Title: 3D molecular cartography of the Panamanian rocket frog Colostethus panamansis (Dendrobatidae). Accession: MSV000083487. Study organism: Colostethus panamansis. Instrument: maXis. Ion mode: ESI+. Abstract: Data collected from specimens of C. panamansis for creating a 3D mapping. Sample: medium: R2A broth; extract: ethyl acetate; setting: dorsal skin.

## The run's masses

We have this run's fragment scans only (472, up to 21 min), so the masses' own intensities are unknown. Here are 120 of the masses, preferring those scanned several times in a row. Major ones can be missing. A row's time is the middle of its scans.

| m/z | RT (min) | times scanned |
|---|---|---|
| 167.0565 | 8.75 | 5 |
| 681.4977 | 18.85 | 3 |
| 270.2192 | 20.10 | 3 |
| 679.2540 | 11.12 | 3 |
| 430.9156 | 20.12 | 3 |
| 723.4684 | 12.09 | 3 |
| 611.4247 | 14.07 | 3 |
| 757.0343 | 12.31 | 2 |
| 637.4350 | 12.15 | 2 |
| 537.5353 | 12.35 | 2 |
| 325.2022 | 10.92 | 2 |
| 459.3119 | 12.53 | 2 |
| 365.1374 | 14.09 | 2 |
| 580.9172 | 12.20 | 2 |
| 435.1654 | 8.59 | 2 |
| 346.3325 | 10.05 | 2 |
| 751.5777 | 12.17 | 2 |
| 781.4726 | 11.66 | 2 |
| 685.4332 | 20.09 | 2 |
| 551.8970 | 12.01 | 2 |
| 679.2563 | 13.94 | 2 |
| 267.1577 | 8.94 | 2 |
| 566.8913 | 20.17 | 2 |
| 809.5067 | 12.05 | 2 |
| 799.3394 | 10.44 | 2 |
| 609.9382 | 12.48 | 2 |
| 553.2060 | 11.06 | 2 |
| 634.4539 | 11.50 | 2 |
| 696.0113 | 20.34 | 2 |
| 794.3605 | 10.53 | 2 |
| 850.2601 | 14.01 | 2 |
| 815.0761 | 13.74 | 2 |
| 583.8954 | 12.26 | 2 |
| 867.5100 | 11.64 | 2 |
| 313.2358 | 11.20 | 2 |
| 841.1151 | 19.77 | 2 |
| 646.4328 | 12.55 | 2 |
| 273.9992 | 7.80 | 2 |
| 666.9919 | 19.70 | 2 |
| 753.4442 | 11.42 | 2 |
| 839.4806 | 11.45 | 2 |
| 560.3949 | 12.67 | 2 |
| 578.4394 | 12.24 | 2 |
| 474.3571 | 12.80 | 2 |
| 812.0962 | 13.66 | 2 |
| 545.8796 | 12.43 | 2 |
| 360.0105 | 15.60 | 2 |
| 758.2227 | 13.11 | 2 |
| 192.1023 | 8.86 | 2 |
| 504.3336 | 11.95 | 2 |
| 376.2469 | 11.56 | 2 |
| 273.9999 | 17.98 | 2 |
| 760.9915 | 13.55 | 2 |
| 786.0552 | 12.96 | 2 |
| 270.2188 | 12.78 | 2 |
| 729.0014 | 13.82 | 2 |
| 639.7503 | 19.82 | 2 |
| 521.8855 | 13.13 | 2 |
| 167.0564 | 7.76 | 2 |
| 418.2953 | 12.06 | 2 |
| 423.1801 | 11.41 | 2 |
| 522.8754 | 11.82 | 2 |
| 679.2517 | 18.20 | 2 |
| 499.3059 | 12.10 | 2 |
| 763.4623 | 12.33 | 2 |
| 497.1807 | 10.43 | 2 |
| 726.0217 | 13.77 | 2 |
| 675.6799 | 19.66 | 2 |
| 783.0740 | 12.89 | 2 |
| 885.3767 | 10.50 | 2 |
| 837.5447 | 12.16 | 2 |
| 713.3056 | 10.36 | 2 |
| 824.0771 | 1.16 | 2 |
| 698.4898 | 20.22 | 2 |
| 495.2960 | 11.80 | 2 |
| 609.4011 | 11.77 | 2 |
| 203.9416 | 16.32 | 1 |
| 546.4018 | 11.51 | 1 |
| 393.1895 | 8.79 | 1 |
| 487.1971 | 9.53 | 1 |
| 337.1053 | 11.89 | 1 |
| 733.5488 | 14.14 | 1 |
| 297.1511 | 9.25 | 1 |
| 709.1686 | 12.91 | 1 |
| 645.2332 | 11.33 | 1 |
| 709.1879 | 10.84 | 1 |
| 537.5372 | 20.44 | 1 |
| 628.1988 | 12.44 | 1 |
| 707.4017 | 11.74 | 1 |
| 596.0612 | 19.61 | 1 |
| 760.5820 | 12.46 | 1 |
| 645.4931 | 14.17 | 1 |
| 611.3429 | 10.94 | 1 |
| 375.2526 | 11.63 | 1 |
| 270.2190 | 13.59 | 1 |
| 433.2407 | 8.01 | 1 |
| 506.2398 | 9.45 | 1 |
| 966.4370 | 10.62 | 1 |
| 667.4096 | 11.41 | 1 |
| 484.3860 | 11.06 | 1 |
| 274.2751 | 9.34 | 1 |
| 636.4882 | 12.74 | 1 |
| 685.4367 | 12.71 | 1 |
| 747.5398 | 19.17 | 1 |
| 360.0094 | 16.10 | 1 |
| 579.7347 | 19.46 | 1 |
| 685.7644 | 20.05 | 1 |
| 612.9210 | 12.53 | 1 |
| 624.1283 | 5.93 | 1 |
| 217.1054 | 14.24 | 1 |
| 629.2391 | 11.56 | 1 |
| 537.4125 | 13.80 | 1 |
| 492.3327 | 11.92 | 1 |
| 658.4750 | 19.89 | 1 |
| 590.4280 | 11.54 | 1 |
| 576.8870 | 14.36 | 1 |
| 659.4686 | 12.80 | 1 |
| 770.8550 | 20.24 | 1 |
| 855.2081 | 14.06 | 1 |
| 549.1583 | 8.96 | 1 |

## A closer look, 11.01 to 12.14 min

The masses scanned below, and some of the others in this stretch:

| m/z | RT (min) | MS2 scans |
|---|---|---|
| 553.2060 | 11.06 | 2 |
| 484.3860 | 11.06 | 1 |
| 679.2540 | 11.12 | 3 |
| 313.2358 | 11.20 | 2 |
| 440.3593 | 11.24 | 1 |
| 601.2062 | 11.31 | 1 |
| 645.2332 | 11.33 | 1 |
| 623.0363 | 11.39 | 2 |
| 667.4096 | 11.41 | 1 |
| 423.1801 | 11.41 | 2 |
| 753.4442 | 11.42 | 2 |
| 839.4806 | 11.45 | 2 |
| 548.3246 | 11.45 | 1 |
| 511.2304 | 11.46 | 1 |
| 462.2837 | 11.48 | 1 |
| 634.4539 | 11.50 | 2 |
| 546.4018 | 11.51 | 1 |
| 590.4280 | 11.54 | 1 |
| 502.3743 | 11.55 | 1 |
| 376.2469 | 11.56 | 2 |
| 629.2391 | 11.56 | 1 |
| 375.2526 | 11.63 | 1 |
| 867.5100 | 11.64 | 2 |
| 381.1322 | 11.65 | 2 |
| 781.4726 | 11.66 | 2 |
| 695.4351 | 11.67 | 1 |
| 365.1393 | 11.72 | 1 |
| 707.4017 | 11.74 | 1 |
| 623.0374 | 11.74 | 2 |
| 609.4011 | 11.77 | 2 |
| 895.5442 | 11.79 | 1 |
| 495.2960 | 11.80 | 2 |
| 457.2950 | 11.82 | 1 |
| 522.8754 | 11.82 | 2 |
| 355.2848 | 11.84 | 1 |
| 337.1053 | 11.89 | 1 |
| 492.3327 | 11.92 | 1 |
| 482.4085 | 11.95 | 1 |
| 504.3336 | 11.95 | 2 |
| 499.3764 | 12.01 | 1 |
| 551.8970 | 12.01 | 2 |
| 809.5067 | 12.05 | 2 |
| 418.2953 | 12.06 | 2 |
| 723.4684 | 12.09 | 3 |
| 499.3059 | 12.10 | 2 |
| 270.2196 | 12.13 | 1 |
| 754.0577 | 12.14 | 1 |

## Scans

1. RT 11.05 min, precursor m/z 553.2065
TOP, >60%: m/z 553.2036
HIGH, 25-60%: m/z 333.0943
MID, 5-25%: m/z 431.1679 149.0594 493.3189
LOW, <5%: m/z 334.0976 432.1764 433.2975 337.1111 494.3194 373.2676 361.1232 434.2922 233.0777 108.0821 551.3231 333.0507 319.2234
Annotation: Tentative composition C28H34NaO10+. A better scan would help confirm this.
Peak formulas, by exact mass: 149.0594 C9H9O2+; 361.1232 C17H22NaO7+; 553.2036 precursor

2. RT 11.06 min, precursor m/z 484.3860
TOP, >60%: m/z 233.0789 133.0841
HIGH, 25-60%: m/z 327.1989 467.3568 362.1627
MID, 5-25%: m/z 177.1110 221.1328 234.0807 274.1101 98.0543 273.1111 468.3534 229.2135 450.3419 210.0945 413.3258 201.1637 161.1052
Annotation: Tentative composition C24H54NO8+.

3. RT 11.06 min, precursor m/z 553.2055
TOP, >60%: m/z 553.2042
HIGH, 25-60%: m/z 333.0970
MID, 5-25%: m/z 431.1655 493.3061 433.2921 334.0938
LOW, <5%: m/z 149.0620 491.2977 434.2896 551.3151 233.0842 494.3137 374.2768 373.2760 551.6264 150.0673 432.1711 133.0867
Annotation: Tentative composition C28H34NaO10+. A better scan would help confirm this.

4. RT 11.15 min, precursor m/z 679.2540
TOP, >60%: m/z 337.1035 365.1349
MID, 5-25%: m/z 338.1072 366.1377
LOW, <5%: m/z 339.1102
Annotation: Ranked ion formulas (unconfirmed): C40H39O10+ 0.18.

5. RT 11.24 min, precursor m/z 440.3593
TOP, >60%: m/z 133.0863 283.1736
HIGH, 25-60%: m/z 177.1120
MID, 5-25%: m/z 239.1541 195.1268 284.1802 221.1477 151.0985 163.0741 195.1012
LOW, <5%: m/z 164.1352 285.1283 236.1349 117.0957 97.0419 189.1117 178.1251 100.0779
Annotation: Ion C22H50NO7+, likely [M+NH4]+ of C22H46O7; structure open.
Peak formulas, by exact mass: 133.0863 C6H13O3+; 163.0741 C10H11O2+; 177.1120 C8H17O4+; 189.1117 C9H17O4+; 195.1012 C11H15O3+; 283.1736 C12H27O7+
Candidates for C22H46O7 [M+NH4]+, with the chance of each: CCCCCCCCCCOCCOCCOCCOCCOCCOCCO (43%); CCCCCCC(CCC)OCCOCCOCCOCCOCCOCCO (4%); CCCCCCCCCCC(O)COCCOCCOCCOCCOCCO (3%); not listed (50%)

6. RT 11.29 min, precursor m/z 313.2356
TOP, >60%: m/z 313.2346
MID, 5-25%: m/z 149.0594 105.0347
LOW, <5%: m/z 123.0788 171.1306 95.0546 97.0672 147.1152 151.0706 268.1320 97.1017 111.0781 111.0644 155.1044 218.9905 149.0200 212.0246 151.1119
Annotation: Tentative composition C18H33O4+. The call may need more than this one scan.
Peak formulas, by exact mass: 97.1017 C7H13+; 105.0347 C7H5O+; 123.0788 C8H11O+; 147.1152 C11H15+; 149.0594 C9H9O2+; 151.1119 C10H15O+; 313.2346 precursor

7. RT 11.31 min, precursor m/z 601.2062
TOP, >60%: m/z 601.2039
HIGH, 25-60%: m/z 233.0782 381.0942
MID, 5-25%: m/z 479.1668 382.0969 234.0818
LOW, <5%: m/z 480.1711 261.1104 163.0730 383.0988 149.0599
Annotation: Tentative composition C32H34NaO10+. Another ion of the same compound would help confirm this.

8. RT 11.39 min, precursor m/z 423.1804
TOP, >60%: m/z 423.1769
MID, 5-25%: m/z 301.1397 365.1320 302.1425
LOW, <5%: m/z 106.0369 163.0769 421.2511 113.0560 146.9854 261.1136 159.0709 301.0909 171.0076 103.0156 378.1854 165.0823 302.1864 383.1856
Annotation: Ion C23H28NaO6+, likely [M+Na]+ of C23H28O6; structure open. A better scan would help confirm this.
Peak formulas, by exact mass: 103.0156 C5H4NaO+; 113.0560 C4H10NaO2+; 163.0769 C10H11O2+; 261.1136 C15H17O4+; 301.1397 C16H22NaO4+; 365.1320 C20H22NaO5+ (C3H6O lost); 423.1769 precursor
Candidates for C23H28O6 [M+Na]+, with the chance of each: 2-[2-(2-benzoyloxypropoxy)propoxy]propyl benzoate, CC(COC(=O)c1ccccc1)OCC(C)OCC(C)OC(=O)c1ccccc1 (23%); [1-benzoyloxy-1-hydroxy-2-(1-hydroxypropyl)hexyl] benzoate, CCCCC(C(O)CC)C(O)(OC(=O)c1ccccc1)OC(=O)c1ccccc1 (4%); (1-benzoyloxy-4-ethyl-3,5-dihydroxyheptyl) benzoate, CCC(O)C(CC)C(O)CC(OC(=O)c1ccccc1)OC(=O)c1ccccc1 (4%); 3-[3-(3-benzoyloxypropoxy)propoxy]propyl benzoate, O=C(OCCCOCCCOCCCOC(=O)c1ccccc1)c1ccccc1 (4%); (1-benzoyloxy-3,5-dihydroxy-2,4-dimethylheptyl) benzoate, CCC(O)C(C)C(O)C(C)C(OC(=O)c1ccccc1)OC(=O)c1ccccc1 (4%); not listed (61%)

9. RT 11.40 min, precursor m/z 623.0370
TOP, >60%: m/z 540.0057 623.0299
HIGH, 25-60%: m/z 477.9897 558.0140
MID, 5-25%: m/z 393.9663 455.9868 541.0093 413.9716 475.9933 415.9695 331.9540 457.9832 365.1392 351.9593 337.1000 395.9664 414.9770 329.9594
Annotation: Likely inorganic or metal-containing ion. A better scan would help confirm this.

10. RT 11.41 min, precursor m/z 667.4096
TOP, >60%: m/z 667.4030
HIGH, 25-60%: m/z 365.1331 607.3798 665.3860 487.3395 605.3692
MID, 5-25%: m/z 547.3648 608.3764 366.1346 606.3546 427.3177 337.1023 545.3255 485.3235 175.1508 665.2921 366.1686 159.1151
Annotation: Unassigned.

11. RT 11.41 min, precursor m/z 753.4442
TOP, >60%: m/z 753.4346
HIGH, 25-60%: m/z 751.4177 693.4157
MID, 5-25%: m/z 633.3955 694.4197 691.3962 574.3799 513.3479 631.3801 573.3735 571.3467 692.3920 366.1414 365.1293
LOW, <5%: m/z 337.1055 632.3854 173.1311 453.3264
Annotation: Unknown.

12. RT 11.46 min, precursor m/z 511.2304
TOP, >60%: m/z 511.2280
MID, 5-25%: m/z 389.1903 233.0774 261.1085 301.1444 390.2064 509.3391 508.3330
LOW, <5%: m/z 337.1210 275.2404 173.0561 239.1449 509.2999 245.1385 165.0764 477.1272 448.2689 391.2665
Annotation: Tentative composition C27H36NaO8+.
Peak formulas, by exact mass: 165.0764 C6H13O5+; 173.0561 C9H10NaO2+; 233.0774 C11H14NaO4+; 239.1449 C17H19O+; 261.1085 C13H18NaO4+; 389.1903 C20H30NaO6+; 511.2280 precursor

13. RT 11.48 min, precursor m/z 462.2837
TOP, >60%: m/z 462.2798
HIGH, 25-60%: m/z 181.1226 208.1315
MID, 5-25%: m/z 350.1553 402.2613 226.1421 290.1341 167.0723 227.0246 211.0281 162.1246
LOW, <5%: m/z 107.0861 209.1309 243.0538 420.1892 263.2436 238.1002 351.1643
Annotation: Mass differences fit C2H4O2 to 402.2613. Small ions: 107.0861 C8H11+.

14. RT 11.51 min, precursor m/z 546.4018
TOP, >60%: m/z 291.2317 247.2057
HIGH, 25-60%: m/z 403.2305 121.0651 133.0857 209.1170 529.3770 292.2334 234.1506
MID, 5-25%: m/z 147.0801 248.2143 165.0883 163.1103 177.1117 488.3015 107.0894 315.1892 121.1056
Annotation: Tentative composition C29H56NO8+.
Peak formulas, by exact mass: 121.0651 C8H9O+; 147.0801 C10H11O+; 163.1103 C11H15O+; 209.1170 C12H17O3+; 234.1506 C14H20NO2+; 247.2057 C17H27O+; 291.2317 C19H31O2+; 403.2305 C20H35O8+; 529.3770 C29H53O8+ (NH3 lost)

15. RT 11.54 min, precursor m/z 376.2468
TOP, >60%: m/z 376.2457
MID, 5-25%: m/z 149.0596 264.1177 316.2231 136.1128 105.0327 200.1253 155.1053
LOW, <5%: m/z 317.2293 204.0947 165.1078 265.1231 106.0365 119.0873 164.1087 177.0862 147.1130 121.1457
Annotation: Mass differences fit C2H4O2 to 316.2231. Small ions: 136.1128 C9H14N+.

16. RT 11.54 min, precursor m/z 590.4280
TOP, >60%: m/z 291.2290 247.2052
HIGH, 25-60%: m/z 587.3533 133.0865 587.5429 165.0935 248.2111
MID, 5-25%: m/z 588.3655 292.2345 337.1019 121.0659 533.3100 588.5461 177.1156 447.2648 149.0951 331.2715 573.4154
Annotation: Ion C31H60NO9+, likely [M+NH4]+ of C31H56O9; structure open.
Peak formulas, by exact mass: 121.0659 C8H9O+; 149.0951 C10H13O+; 247.2052 C17H27O+; 291.2290 C19H31O2+
Candidates for C31H56O9 [M+NH4]+, with the chance of each: CCCCCCCCCc1ccc(OCCOCCOCCOCCOCCOCCOCCOCCO)cc1 (48%); CC(C)CCCCCCc1cccc(OCCOCCOCCOCCOCCOCCOCCOCCO)c1 (5%); CCCCCCCCCc1ccccc1OCCOCCOCCOCCOCCOCCOCCOCCO (4%); not listed (43%)

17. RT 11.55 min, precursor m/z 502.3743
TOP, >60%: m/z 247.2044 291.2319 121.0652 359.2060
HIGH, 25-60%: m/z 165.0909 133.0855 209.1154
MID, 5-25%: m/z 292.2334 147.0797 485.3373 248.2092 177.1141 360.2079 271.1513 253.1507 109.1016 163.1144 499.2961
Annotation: Tentatively CCCCCCCCCc1ccc(OCCOCCOCCOCCOCCOCCO)cc1 or a related isomer (C27H48O7, [M+NH4]+).
Peak formulas, by exact mass: 109.1016 C8H13+; 121.0652 C8H9O+; 147.0797 C10H11O+; 165.0909 C10H13O2+; 209.1154 C12H17O3+; 247.2044 C17H27O+; 359.2060 C18H31O7+
Candidates for C27H48O7 [M+NH4]+, with the chance of each: CCCCCCCCCc1ccc(OCCOCCOCCOCCOCCOCCO)cc1 (37%); CCCCCCC(C)(C)c1ccc(OCCOCCOCCOCCOCCOCCO)cc1 (29%); CCC(C)CCC(CC)c1ccc(OCCOCCOCCOCCOCCOCCO)cc1 (4%); not listed (30%)

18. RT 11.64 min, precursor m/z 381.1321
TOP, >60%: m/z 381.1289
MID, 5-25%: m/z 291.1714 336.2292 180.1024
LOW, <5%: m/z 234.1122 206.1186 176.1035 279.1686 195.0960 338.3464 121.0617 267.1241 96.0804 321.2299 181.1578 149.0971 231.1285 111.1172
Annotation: Small ions: 111.1172 C8H15+.

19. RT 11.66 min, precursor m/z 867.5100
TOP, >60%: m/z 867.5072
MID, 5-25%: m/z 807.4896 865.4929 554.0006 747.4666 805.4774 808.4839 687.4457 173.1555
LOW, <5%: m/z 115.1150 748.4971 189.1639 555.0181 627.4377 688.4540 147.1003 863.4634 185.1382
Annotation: Mass differences fit C2H4O2 to 807.4896, C6H12O6 to 687.4457. Small ions: 173.1555 C10H21O2+.

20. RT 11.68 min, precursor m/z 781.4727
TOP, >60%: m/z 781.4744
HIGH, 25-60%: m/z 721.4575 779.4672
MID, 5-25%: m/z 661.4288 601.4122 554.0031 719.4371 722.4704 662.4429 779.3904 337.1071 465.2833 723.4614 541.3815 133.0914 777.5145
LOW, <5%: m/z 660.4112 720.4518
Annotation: Mass differences fit C2H4O2 to 721.4575, C6H12O6 to 601.4122.

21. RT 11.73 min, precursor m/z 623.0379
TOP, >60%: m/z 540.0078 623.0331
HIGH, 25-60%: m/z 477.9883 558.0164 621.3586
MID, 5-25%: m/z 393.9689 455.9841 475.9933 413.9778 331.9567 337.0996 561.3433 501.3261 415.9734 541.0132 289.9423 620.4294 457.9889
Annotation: Likely inorganic or metal-containing ion. A better scan would help confirm this.

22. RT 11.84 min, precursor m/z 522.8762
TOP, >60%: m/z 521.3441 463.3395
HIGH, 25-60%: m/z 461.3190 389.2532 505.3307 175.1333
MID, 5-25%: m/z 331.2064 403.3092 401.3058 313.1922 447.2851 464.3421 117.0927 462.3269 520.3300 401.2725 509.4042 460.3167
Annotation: Small ions: 117.0927 C6H13O2+.

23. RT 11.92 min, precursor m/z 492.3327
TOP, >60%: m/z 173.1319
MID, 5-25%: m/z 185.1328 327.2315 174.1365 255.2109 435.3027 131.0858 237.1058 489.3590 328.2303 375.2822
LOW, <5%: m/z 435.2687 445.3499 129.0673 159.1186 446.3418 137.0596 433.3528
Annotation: Ion C28H46NO6+, likely [M+NH4]+ of C28H42O6; structure open.
Peak formulas, by exact mass: 131.0858 C10H11+; 137.0596 C8H9O2+; 159.1186 C12H15+; 173.1319 C13H17+; 185.1328 C14H17+; 255.2109 C19H27+; 327.2315 C22H31O2+; 328.2303 C21H30NO2+
Candidates for C28H42O6 [M+NH4]+, with the chance of each: CC(=O)OCCOCCOCCOC(=O)C1(C)CCCC2(C)c3ccc(C(C)C)cc3CCC12 (in silico) (16%); COC(=O)CCOCCOCCOC(=O)C1(C)CCCC2(C)c3ccc(C(C)C)cc3CCC12 (in silico) (3%); not listed (81%)

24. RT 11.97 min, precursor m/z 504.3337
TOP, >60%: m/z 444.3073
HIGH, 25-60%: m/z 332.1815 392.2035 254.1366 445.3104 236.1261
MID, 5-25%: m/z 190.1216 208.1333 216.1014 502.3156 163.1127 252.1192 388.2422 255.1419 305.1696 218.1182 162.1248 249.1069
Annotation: Tentative composition C27H47NNaO6+. A better scan would help confirm this.
Peak formulas, by exact mass: 162.1248 C9H17NNa+; 163.1127 C11H15O+; 208.1333 C12H18NO2+; 218.1182 C13H16NO2+; 249.1069 C12H18NaO4+; 252.1192 C11H19NNaO4+; 305.1696 C16H26NaO4+; 332.1815 C17H27NNaO4+; 388.2422 C21H35NNaO4+; 392.2035 C19H31NNaO6+; 444.3073 C25H43NNaO4+ (C2H4O2 lost)

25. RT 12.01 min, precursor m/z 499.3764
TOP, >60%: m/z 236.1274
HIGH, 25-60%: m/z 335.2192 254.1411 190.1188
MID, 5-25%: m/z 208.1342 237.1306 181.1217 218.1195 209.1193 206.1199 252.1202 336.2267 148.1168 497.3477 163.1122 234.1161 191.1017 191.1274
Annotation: Ranked ion formulas (unconfirmed): C27H51N2O6+ 0.09.

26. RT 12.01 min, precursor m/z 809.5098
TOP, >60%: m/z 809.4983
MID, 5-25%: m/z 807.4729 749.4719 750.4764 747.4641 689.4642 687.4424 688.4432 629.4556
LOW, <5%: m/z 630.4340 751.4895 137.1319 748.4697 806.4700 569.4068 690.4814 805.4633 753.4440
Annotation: Mass differences fit C4H8 to 753.4440.

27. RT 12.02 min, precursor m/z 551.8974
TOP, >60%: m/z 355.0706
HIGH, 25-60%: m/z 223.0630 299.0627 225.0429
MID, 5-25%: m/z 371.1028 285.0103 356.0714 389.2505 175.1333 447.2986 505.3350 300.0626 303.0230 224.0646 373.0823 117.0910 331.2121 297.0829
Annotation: Likely siloxane background ion.

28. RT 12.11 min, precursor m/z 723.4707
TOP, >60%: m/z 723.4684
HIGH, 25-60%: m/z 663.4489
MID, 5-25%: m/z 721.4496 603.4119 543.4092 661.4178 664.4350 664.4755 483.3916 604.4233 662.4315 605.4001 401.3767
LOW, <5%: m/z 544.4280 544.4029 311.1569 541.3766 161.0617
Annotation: Mass differences fit C2H4O2 to 663.4489, C6H12O6 to 543.4092.

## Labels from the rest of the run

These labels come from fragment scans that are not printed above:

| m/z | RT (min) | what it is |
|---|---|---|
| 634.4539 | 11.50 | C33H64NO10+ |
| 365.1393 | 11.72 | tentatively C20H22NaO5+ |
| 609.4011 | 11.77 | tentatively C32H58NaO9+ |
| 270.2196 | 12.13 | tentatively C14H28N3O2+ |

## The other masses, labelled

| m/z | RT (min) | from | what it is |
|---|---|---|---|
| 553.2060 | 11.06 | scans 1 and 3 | tentatively C28H34NaO10+ |
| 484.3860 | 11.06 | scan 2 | tentatively C24H54NO8+ |
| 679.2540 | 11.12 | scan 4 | unknown |
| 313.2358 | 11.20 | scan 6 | tentatively C18H33O4+ |
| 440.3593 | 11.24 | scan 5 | probably C22H46O7 [M+NH4]+ |
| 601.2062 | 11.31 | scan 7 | tentatively C32H34NaO10+ |
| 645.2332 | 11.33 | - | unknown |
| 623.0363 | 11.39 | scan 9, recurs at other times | probably an inorganic or metal-containing ion (perhaps background, or a peak's tail) |
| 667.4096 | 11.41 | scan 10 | unknown |
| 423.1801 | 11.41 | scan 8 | probably C23H28O6 [M+Na]+ |
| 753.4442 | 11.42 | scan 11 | unknown |
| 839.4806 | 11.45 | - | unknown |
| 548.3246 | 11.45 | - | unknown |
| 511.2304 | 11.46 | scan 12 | tentatively C27H36NaO8+ |
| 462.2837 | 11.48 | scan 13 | unknown |
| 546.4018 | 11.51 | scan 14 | tentatively C29H56NO8+ |
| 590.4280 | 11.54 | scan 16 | probably C31H56O9 [M+NH4]+ |
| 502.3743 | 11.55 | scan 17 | tentatively CCCCCCCCCc1ccc(OCCOCCOCCOCCOCCOCCO)cc1 or an isomer, C27H48O7 [M+NH4]+, usually a lab contaminant |
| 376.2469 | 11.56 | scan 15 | unknown |
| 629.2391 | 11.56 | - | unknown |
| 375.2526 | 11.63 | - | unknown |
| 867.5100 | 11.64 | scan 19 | unknown |
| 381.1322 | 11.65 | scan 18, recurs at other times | unknown (perhaps background, or a peak's tail) |
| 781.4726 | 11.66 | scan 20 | unknown |
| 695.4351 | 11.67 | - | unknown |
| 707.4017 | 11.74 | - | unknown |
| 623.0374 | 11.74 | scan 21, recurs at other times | probably an inorganic or metal-containing ion (perhaps background, or a peak's tail) |
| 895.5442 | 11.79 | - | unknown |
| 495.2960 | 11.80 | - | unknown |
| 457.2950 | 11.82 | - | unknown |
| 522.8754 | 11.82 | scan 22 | unknown |
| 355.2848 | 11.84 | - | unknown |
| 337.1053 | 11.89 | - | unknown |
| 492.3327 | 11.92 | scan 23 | probably C28H42O6 [M+NH4]+ |
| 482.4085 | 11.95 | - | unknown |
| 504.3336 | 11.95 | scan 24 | tentatively C27H47NNaO6+ |
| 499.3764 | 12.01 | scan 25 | unknown |
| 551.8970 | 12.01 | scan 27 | probably a siloxane background ion |
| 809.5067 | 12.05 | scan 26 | unknown |
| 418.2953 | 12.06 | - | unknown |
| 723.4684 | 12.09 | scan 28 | unknown |
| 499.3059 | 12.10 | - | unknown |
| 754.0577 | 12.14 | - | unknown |